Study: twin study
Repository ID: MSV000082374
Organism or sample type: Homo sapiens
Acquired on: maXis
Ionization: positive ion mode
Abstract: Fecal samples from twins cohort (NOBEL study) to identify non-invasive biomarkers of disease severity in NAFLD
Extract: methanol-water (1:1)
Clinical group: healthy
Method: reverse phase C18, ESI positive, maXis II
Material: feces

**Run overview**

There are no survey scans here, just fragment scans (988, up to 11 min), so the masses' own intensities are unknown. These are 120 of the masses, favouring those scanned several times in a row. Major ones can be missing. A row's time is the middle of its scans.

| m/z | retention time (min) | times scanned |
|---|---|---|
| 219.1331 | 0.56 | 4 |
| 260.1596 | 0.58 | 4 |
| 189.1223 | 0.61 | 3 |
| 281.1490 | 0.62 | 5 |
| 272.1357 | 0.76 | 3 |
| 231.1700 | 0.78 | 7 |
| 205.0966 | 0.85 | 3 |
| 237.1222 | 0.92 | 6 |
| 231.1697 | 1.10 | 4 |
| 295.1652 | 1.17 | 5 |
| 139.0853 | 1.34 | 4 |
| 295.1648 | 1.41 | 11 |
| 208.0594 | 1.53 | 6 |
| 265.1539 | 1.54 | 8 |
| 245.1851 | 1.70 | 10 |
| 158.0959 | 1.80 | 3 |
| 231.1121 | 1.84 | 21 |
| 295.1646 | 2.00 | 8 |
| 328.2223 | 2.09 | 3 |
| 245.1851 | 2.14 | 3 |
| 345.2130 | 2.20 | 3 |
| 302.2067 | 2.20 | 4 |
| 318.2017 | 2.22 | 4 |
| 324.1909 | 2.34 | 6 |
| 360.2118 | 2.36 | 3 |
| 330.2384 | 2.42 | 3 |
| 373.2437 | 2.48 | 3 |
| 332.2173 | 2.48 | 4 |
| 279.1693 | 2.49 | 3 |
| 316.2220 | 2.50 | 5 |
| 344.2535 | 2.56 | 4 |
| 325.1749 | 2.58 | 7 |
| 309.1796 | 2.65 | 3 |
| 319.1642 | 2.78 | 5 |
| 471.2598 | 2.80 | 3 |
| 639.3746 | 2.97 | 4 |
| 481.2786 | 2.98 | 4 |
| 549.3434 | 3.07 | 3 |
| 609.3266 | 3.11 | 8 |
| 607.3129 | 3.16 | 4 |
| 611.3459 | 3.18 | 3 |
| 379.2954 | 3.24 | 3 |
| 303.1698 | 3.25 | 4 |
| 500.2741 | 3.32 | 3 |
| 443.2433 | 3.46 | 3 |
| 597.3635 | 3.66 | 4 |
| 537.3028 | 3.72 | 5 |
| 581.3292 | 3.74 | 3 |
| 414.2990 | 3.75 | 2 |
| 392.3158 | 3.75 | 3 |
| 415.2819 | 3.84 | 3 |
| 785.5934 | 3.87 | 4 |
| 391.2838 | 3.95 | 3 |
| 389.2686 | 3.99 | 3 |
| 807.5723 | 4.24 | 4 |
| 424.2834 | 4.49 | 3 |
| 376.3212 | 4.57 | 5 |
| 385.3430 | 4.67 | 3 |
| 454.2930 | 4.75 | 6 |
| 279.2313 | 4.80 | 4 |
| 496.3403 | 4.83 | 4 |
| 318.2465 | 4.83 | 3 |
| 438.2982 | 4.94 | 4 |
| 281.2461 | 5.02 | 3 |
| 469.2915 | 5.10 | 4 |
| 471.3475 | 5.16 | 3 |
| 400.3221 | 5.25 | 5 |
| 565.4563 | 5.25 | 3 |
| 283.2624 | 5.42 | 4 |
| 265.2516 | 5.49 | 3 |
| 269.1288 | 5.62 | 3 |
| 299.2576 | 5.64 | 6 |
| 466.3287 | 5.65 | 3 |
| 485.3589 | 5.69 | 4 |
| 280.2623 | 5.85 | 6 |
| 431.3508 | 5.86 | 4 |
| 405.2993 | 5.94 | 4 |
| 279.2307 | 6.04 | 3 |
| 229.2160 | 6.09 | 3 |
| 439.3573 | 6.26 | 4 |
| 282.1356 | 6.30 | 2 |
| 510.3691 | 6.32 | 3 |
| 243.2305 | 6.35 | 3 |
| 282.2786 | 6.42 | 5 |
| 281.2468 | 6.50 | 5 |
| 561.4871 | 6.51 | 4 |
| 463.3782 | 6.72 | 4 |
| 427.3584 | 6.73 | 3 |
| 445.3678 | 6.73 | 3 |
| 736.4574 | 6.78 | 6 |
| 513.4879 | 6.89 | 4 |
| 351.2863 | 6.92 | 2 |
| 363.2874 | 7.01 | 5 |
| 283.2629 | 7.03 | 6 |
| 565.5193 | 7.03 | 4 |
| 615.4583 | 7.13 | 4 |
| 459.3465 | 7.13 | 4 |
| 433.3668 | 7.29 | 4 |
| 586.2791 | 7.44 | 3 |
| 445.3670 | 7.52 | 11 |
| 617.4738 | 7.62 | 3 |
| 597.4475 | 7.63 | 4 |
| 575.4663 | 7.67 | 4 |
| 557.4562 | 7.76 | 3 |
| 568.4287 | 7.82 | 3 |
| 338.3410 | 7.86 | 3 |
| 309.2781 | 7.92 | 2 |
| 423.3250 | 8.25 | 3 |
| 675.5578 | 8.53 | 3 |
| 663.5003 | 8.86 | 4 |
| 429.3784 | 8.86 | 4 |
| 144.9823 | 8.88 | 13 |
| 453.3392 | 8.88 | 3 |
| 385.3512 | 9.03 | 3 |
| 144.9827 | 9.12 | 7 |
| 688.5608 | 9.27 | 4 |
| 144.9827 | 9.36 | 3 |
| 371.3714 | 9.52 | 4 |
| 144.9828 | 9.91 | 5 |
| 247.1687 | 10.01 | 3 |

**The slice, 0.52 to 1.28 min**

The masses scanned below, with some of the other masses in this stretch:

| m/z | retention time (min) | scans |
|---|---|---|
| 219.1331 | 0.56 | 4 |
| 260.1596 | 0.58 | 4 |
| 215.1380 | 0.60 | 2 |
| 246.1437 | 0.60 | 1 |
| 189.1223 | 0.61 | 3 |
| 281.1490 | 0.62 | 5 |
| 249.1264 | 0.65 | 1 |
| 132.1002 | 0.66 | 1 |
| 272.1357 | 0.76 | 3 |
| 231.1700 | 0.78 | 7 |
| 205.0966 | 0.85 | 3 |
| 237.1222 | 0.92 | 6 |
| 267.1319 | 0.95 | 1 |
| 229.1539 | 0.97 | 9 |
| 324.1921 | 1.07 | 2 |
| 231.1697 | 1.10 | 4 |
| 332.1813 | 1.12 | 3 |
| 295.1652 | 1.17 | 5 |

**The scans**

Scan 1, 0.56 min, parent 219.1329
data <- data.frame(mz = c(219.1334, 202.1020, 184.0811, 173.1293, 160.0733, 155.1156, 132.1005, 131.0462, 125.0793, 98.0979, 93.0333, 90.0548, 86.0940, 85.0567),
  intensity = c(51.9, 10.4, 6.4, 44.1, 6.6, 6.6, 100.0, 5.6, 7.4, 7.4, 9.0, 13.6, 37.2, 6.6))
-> Likely formula C9H18N2O4 ([M+H]+, ion C9H19N2O4+). (p = 0.81). Class: Carboxylic acids and derivatives. A better scan would help confirm this.
Possible structures for C9H18N2O4 [M+H]+ (probability): 0.18 CC(C)CC(NC(=O)C(O)CN)C(=O)O | 0.17 Serylleucine, CC(C)CC(NC(=O)C(N)CO)C(=O)O | 0.03 Ser-Ile, CCC(C)C(NC(=O)C(N)CO)C(=O)O | 0.62 something else
Assigned peaks: m/z 90.0548 C3H8NO2+ | m/z 93.0333 C6H5O+ | m/z 132.1005 C6H14NO2+ | m/z 155.1156 C8H15N2O+ | m/z 219.1334 precursor

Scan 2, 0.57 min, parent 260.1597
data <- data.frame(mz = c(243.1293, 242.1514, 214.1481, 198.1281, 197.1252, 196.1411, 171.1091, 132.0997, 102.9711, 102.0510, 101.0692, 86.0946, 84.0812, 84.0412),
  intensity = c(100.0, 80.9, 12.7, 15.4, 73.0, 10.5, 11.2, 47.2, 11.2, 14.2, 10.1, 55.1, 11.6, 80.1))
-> The ion is C11H22N3O4+. A better scan would help confirm this.

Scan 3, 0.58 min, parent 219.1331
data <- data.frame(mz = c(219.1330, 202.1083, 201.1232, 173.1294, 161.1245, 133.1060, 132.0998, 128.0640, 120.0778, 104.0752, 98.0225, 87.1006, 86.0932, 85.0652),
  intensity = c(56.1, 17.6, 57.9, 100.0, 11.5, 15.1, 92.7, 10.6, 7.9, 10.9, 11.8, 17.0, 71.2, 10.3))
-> The ion is C9H19N2O4+. A better scan would help confirm this.

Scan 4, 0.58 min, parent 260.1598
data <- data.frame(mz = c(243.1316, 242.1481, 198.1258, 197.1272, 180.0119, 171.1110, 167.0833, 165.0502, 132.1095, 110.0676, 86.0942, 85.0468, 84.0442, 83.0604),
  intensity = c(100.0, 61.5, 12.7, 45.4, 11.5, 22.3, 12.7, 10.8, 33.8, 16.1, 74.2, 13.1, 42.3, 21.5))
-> Likely formula C11H21N3O4 ([M+H]+, ion C11H22N3O4+). (p = 0.82). Class: Carboxylic acids and derivatives.
Possible structures (probability): 0.07 Leucyl-Gamma-glutamate, CC(C)CC(N)C(=O)NC(=O)CCC(N)C(=O)O as [M+H]+ | 0.06 Pyroglutamylleucine, CC(C)CC(NC(=O)C1CCC(=O)N1)C(=O)O as [M+NH4]+ | 0.05 CC(C)CC(NC(=O)CCC(N)C(N)=O)C(=O)O as [M+H]+ (in silico) | 0.82 something else
Assigned peaks: m/z 83.0604 C4H7N2+ | m/z 84.0442 C4H6NO+ | m/z 171.1110 C8H15N2O2+ | m/z 197.1272 C10H17N2O2+ | m/z 242.1481 C11H20N3O3+ | m/z 243.1316 C11H19N2O4+

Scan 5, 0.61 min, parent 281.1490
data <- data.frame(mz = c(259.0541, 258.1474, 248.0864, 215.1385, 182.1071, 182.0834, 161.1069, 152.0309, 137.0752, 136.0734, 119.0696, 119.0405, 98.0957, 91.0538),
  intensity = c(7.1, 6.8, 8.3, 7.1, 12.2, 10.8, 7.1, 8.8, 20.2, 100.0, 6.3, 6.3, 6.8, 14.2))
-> [M+H]+ of C14H20N2O4; a weak lead is Tyrosyl-Valine, CC(C)C(NC(=O)C(N)Cc1ccc(O)cc1)C(=O)O or something close to it. (p = 0.56). Class: Carboxylic acids and derivatives.
Possible structures for C14H20N2O4 [M+H]+ (probability): 0.10 Tyrosyl-Valine, CC(C)C(NC(=O)C(N)Cc1ccc(O)cc1)C(=O)O | 0.03 Val-Tyr, CC(C)C(N)C(=O)NC(Cc1ccc(O)cc1)C(=O)O | 0.87 something else
Assigned peaks: m/z 91.0538 C7H7+ | m/z 98.0957 C6H12N+ | m/z 119.0696 C5H11O3+ | m/z 136.0734 C8H10NO+ | m/z 161.1069 C10H13N2+ | m/z 215.1385 C10H19N2O3+

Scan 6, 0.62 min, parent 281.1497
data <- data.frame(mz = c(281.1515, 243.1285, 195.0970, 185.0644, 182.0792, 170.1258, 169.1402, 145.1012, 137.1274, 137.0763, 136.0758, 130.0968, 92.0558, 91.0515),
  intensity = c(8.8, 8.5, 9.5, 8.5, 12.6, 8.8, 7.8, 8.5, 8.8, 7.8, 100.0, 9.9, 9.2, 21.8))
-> Best ion formula, uncertain: C14H21N2O4+. (p = 0.58). Class: Carboxylic acids and derivatives.
Assigned peaks: m/z 136.0758 C8H10NO+ | m/z 145.1012 C11H13+ | m/z 182.0792 C9H12NO3+

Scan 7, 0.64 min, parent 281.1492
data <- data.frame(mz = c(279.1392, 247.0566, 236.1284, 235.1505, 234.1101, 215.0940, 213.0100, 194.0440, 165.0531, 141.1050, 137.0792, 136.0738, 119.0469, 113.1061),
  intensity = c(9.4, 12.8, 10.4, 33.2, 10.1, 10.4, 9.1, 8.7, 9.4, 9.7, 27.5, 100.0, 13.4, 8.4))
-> Likely formula C14H20N2O4 ([M+H]+, ion C14H21N2O4+). (p = 0.78). Class: Carboxylic acids and derivatives.
Assigned peaks: m/z 113.1061 C6H13N2+ | m/z 136.0738 C8H10NO+ | m/z 165.0531 C9H9O3+ | m/z 194.0440 C9H8NO4+ | m/z 234.1101 C13H16NO3+ | m/z 236.1284 C13H18NO3+

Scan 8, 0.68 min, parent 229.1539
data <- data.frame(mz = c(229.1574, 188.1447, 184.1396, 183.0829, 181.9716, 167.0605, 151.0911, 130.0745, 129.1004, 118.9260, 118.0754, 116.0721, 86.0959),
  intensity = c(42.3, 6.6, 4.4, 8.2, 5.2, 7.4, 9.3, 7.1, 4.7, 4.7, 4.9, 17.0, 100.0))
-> Likely formula C11H20N2O3 ([M+H]+, ion C11H21N2O3+). (p = 0.93). Class: Carboxylic acids and derivatives. A better scan would help confirm this.
Possible structures for C11H20N2O3 [M+H]+ (probability): 0.17 H-Ile-Pro-OH, CCC(C)C(N)C(=O)N1CCCC1C(=O)O | 0.13 Leucylproline, CC(C)CC(N)C(=O)N1CCCC1C(=O)O | 0.70 something else
Assigned peaks: m/z 86.0959 C5H12N+ | m/z 129.1004 C6H13N2O+

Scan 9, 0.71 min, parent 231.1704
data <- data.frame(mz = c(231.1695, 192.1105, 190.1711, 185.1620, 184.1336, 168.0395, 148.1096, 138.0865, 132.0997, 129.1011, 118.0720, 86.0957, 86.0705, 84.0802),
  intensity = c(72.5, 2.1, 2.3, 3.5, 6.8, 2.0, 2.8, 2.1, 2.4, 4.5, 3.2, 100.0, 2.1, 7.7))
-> [M+H]+ of C11H22N2O3; a weak lead is H-Ile-Val-OH, CCC(C)C(N)C(=O)NC(C(=O)O)C(C)C or something close to it. (p = 0.53). Class: Carboxylic acids and derivatives.
Possible structures for C11H22N2O3 [M+H]+ (probability): 0.48 H-Ile-Val-OH, CCC(C)C(N)C(=O)NC(C(=O)O)C(C)C | 0.06 Leucylvaline, CC(C)CC(N)C(=O)NC(C(=O)O)C(C)C | 0.46 something else
Assigned peaks: m/z 84.0802 C5H10N+ | m/z 86.0957 C5H12N+ | m/z 129.1011 C6H13N2O+ | m/z 231.1695 precursor

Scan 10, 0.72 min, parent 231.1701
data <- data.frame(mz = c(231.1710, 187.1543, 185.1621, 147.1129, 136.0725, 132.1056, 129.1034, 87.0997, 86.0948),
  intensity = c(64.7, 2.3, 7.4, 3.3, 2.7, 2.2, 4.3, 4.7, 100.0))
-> Candidate ion formulas, none certain: C11H23N2O3+ 0.71. If right, neutral C11H22N2O3, [M+H]+. If C11H23N2O3+: peaks explained: 185.1621 C10H21N2O+, 86.0948 C5H12N+. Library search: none.

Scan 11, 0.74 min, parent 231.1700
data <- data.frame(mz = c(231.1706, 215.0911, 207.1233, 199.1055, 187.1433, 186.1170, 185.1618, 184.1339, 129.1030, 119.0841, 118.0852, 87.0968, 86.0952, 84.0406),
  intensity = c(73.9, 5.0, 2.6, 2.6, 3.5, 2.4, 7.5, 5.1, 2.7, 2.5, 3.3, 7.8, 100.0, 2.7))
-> Likely formula C11H22N2O3 ([M+H]+, ion C11H23N2O3+). (p = 0.93). Class: Carboxylic acids and derivatives. A better scan would help confirm this.
Assigned peaks: m/z 86.0952 C5H12N+ | m/z 231.1706 precursor

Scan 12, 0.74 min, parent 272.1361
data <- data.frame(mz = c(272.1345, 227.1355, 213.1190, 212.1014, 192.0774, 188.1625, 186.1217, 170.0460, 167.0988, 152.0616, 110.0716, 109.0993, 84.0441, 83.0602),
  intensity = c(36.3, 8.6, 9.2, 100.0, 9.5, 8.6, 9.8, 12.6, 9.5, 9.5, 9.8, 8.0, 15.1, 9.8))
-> By mass alone: 84.0441 C4H6NO+, 83.0602 C4H7N2+. Often a marker: 84.0441 (glutamate or glutamine fragment); isomers are possible. No confident formula. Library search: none.

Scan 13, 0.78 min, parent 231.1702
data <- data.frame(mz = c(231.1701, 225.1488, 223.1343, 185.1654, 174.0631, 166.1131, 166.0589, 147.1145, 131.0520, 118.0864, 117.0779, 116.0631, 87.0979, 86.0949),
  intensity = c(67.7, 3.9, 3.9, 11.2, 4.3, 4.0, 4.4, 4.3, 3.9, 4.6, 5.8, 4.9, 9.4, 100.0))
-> Likely formula C11H22N2O3 ([M+H]+, ion C11H23N2O3+). (p = 0.85). Class: Carboxylic acids and derivatives. A better scan would help confirm this.
Assigned peaks: m/z 86.0949 C5H12N+ | m/z 118.0864 C5H12NO2+ | m/z 231.1701 precursor

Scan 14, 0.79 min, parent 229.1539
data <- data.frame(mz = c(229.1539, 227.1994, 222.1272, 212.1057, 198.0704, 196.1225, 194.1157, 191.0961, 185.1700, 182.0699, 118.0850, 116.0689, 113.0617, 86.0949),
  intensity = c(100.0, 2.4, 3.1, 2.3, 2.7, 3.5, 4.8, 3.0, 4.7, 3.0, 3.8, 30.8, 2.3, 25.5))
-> Likely formula C11H20N2O3 ([M+H]+, ion C11H21N2O3+). (p = 0.87).
Possible structures for C11H20N2O3 [M+H]+ (probability): 0.13 H-Ile-Pro-OH, CCC(C)C(N)C(=O)N1CCCC1C(=O)O | 0.09 Leucylproline, CC(C)CC(N)C(=O)N1CCCC1C(=O)O | 0.78 something else
Assigned peaks: m/z 86.0949 C5H12N+ | m/z 116.0689 C5H10NO2+ | m/z 118.0850 C5H12NO2+ | m/z 194.1157 C11H16NO2+ | m/z 229.1539 precursor

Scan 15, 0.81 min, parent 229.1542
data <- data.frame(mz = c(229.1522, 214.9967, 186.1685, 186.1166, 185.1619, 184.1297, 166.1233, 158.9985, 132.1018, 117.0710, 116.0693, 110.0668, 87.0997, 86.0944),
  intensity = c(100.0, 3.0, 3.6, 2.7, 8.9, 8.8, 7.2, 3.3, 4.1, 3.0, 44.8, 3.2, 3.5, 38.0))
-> The ion is C11H21N2O3+. A better scan would help confirm this.

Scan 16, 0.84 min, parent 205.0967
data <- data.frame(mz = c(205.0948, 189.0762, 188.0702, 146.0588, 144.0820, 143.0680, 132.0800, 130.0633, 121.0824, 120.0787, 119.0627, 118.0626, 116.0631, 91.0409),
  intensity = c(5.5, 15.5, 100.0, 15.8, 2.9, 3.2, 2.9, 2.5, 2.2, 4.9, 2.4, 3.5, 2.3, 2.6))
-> [M+H]+ of C11H12N2O2, probably Tryptophan, NC(Cc1c[nH]c2ccccc12)C(=O)O. (p = 0.81). Class: Indoles and derivatives.
Possible structures for C11H12N2O2 [M+H]+ (probability): 0.81 Tryptophan, NC(Cc1c[nH]c2ccccc12)C(=O)O | 0.19 something else
Assigned peaks: m/z 120.0787 C8H10N+ | m/z 146.0588 C9H8NO+ | m/z 188.0702 C11H10NO2+ | m/z 205.0948 precursor

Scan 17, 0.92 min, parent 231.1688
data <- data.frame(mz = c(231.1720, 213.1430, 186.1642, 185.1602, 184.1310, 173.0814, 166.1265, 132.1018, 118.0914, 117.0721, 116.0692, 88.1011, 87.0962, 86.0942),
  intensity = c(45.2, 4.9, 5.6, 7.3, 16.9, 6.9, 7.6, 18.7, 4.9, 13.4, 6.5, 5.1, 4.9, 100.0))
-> The ion is C11H23N2O3+. A better scan would help confirm this. Much of the strong signal is not assigned to this ion.

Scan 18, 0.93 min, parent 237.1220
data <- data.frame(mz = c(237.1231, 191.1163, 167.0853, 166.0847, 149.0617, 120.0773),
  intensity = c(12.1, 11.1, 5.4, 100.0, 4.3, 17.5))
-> Likely formula C12H16N2O3 ([M+H]+, ion C12H17N2O3+). A better scan would help confirm this. (p = 0.81).
Assigned peaks: m/z 166.0847 C9H12NO2+ | m/z 191.1163 C11H15N2O+ | m/z 237.1231 precursor

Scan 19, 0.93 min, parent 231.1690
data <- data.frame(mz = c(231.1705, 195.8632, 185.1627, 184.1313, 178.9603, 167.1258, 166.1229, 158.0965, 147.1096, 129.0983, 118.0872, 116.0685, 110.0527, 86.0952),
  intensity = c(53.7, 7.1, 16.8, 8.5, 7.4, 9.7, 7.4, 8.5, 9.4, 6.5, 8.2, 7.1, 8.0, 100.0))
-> Likely ValylIsoleucine, CCC(C)C(NC(=O)C(N)C(C)C)C(=O)O or a close isomer (C11H22N2O3, [M+H]+). A better scan would help confirm this. (p = 0.72).
Assigned peaks: m/z 86.0952 C5H12N+ | m/z 116.0685 C5H10NO2+ | m/z 184.1313 C10H18NO2+ | m/z 185.1627 C10H21N2O+ | m/z 231.1705 precursor

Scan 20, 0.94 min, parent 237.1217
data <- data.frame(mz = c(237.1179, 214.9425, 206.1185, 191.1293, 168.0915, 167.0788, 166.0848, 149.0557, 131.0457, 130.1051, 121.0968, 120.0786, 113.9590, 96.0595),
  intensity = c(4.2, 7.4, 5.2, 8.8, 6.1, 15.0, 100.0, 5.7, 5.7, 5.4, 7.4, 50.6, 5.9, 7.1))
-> Likely formula C12H16N2O3 ([M+H]+, ion C12H17N2O3+). A better scan would help confirm this. (p = 0.91).
Possible structures for C12H16N2O3 [M+H]+ (probability): 0.20 Ala-phe, CC(N)C(=O)NC(Cc1ccccc1)C(=O)O | 0.05 beta-Ala-Phe, NCCC(=O)NC(Cc1ccccc1)C(=O)O | 0.75 something else
Assigned peaks: m/z 120.0786 C8H10N+ | m/z 121.0968 C4H13N2O2+ | m/z 166.0848 C9H12NO2+

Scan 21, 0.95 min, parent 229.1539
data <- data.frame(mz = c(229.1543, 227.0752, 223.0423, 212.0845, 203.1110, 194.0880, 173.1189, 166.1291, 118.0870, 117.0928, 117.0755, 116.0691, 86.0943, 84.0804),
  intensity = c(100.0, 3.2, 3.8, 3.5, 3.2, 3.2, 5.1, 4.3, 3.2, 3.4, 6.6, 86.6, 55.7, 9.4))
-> Likely formula C11H20N2O3 ([M+H]+, ion C11H21N2O3+). (p = 0.88). Class: Carboxylic acids and derivatives. A better scan would help confirm this.
Possible structures for C11H20N2O3 [M+H]+ (probability): 0.13 H-Ile-Pro-OH, CCC(C)C(N)C(=O)N1CCCC1C(=O)O | 0.06 Leucylproline, CC(C)CC(N)C(=O)N1CCCC1C(=O)O | 0.81 something else
Assigned peaks: m/z 84.0804 C5H10N+ | m/z 116.0691 C5H10NO2+ | m/z 229.1543 precursor

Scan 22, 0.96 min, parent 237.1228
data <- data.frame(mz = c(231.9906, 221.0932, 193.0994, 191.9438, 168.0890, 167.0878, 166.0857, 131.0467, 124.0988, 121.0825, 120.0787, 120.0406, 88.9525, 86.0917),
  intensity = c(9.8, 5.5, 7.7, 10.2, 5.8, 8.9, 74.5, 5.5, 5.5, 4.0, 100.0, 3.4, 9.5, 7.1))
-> Likely formula C12H16N2O3 ([M+H]+, ion C12H17N2O3+). (p = 0.92). Class: Carboxylic acids and derivatives. A better scan would help confirm this.
Possible structures for C12H16N2O3 [M+H]+ (probability): 0.23 Ala-phe, CC(N)C(=O)NC(Cc1ccccc1)C(=O)O | 0.05 beta-Ala-Phe, NCCC(=O)NC(Cc1ccccc1)C(=O)O | 0.72 something else
Assigned peaks: m/z 120.0787 C8H10N+ | m/z 166.0857 C9H12NO2+

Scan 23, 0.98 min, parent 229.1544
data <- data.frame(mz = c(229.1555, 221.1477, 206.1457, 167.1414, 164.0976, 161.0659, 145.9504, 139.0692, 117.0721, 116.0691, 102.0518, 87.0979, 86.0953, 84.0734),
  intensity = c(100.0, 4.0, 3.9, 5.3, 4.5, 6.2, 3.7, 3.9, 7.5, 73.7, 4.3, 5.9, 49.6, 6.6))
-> By mass alone: 116.0691 C5H10NO2+, 86.0953 C5H12N+. Often a marker: 86.0953 (leucine or isoleucine immonium); isomers are possible. Candidate ion formulas, none certain: C11H21N2O3+ 0.25. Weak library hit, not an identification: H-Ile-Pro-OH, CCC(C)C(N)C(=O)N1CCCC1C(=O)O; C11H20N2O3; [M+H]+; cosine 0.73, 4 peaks.

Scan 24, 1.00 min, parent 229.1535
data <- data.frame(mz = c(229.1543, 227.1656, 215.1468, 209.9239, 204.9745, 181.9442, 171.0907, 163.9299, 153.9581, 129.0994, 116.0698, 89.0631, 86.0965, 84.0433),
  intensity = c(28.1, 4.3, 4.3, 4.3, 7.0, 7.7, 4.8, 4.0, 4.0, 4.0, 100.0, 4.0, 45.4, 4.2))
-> Likely formula C11H20N2O3 ([M+H]+, ion C11H21N2O3+). (p = 0.93). Class: Carboxylic acids and derivatives. A better scan would help confirm this.
Possible structures for C11H20N2O3 [M+H]+ (probability): 0.17 H-Ile-Pro-OH, CCC(C)C(N)C(=O)N1CCCC1C(=O)O | 0.13 Leucylproline, CC(C)CC(N)C(=O)N1CCCC1C(=O)O | 0.70 something else
Assigned peaks: m/z 84.0433 C4H6NO+ | m/z 86.0965 C5H12N+ | m/z 116.0698 C5H10NO2+ | m/z 229.1543 precursor

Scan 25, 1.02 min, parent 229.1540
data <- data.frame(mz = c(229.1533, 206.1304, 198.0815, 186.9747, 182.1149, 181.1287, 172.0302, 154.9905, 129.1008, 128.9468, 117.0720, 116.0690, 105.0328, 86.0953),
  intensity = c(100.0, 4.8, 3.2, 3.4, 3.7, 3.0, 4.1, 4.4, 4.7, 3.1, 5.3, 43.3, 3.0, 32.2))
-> Likely formula C11H20N2O3 ([M+H]+, ion C11H21N2O3+). A better scan would help confirm this. (p = 0.93).
Possible structures for C11H20N2O3 [M+H]+ (probability): 0.09 H-Ile-Pro-OH, CCC(C)C(N)C(=O)N1CCCC1C(=O)O | 0.07 Leucylproline, CC(C)CC(N)C(=O)N1CCCC1C(=O)O | 0.84 something else
Assigned peaks: m/z 86.0953 C5H12N+ | m/z 105.0328 C7H5O+ | m/z 116.0690 C5H10NO2+ | m/z 129.1008 C6H13N2O+ | m/z 182.1149 C10H16NO2+ | m/z 229.1533 precursor

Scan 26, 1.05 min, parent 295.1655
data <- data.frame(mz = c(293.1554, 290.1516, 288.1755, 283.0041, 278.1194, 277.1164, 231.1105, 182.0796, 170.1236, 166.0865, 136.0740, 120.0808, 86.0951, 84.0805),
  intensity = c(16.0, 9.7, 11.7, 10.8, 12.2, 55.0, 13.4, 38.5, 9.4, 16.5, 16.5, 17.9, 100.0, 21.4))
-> Likely formula C15H22N2O4 ([M+H]+, ion C15H23N2O4+). (p = 0.77).
Possible structures for C15H22N2O4 [M+H]+ (probability): 0.14 H-Leu-Tyr-OH, CC(C)CC(N)C(=O)NC(Cc1ccc(O)cc1)C(=O)O | 0.06 Ile-Tyr, CCC(C)C(N)C(=O)NC(Cc1ccc(O)cc1)C(=O)O | 0.80 something else
Assigned peaks: m/z 84.0805 C5H10N+ | m/z 86.0951 C5H12N+ | m/z 120.0808 C8H10N+ | m/z 136.0740 C8H10NO+ | m/z 182.0796 C9H12NO3+ | m/z 231.1105 C13H15N2O2+

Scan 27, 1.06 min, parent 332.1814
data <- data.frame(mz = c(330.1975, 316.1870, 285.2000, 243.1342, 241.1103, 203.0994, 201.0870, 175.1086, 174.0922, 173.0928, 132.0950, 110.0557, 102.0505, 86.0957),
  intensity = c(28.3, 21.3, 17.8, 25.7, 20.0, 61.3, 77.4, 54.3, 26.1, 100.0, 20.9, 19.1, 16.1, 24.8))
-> Best ion formula, uncertain: C14H26N3O6+. A better scan would help confirm this.

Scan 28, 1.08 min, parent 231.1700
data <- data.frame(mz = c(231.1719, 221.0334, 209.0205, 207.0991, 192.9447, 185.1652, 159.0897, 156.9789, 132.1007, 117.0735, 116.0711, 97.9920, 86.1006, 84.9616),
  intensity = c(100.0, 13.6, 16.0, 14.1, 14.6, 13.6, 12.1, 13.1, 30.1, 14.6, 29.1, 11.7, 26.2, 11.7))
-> Mass differences fit CH2O2 to 185.1652. By mass alone: 116.0711 C5H10NO2+. No confident formula. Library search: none.

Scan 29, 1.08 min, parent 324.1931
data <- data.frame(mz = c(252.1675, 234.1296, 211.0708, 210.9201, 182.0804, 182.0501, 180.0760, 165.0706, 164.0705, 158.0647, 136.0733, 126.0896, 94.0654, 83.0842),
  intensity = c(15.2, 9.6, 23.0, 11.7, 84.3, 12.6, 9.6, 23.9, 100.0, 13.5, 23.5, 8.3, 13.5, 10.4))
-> Best ion formula, uncertain: C16H26N3O4+. (p = 0.76).
Assigned peaks: m/z 83.0842 C6H11+ | m/z 94.0654 C6H8N+ | m/z 126.0896 C7H12NO+ | m/z 164.0705 C9H10NO2+ | m/z 180.0760 C8H10N3O2+ | m/z 182.0804 C9H12NO3+ | m/z 211.0708 C9H11N2O4+ | m/z 252.1675 C13H22N3O2+

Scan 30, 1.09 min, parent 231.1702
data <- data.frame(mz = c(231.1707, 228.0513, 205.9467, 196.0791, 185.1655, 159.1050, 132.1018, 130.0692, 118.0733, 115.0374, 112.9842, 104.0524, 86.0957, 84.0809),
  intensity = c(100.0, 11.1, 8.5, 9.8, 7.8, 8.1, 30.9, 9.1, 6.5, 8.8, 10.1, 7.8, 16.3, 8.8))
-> Likely formula C11H22N2O3 ([M+H]+, ion C11H23N2O3+).

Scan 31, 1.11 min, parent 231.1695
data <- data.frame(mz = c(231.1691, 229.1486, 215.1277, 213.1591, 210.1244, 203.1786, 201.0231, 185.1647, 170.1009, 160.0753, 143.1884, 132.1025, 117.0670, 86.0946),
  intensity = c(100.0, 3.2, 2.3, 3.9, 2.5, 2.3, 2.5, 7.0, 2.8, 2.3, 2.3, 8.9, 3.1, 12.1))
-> Likely formula C11H22N2O3 ([M+H]+, ion C11H23N2O3+).

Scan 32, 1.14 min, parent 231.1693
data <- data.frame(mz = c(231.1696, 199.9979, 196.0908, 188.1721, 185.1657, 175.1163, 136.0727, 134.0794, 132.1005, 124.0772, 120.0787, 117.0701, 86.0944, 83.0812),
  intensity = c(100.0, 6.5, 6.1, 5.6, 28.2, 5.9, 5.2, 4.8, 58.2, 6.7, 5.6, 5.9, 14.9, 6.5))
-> Likely formula C11H22N2O3 ([M+H]+, ion C11H23N2O3+).

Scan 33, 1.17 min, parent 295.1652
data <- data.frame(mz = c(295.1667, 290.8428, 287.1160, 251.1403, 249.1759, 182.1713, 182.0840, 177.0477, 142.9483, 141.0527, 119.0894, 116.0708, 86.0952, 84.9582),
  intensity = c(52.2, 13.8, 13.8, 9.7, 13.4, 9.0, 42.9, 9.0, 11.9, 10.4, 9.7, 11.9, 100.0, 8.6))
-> By mass alone: 116.0708 C5H10NO2+, 86.0952 C5H12N+. Often a marker: 86.0952 (leucine or isoleucine immonium); isomers are possible. No confident formula. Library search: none.

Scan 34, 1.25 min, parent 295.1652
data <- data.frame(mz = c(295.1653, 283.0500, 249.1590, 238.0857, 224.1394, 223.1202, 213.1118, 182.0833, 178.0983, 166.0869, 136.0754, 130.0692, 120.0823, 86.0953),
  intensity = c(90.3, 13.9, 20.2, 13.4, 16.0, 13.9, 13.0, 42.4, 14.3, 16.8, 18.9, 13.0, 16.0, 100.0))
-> [M+H]+ of C15H22N2O4; a weak lead is H-Leu-Tyr-OH, CC(C)CC(N)C(=O)NC(Cc1ccc(O)cc1)C(=O)O or something close to it. (p = 0.61). Class: Carboxylic acids and derivatives. A better scan would help confirm this.
Assigned peaks: m/z 86.0953 C5H12N+ | m/z 136.0754 C8H10NO+ | m/z 213.1118 C11H17O4+ | m/z 223.1202 C15H15N2+ | m/z 249.1590 C14H21N2O2+ | m/z 295.1653 precursor

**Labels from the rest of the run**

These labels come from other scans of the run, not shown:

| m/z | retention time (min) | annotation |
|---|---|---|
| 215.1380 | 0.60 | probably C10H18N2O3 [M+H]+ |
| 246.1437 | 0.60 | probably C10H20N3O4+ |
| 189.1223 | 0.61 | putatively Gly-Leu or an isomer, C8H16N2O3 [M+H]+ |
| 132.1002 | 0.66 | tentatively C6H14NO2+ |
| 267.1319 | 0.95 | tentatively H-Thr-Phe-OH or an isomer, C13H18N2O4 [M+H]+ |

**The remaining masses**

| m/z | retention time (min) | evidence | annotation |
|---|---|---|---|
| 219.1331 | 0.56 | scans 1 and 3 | probably C9H18N2O4 [M+H]+ |
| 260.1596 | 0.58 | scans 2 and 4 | probably C11H21N3O4 [M+H]+ |
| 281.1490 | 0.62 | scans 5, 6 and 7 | tentatively Tyrosyl-Valine or an isomer, C14H20N2O4 [M+H]+ |
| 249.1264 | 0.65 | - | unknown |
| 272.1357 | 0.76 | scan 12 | unknown |
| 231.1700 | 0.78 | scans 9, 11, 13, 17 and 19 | likely ValylIsoleucine or an isomer, C11H22N2O3 [M+H]+ |
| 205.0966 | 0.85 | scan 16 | likely Tryptophan, C11H12N2O2 [M+H]+ |
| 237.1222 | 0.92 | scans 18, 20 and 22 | probably C12H16N2O3 [M+H]+ |
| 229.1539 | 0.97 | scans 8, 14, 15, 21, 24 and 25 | probably C11H20N2O3 [M+H]+ |
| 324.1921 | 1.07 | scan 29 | tentatively C16H26N3O4+ |
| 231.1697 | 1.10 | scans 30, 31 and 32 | probably C11H22N2O3 [M+H]+ |
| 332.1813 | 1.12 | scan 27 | tentatively C14H26N3O6+ |
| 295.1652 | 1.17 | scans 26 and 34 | tentatively H-Leu-Tyr-OH or an isomer, C15H22N2O4 [M+H]+ |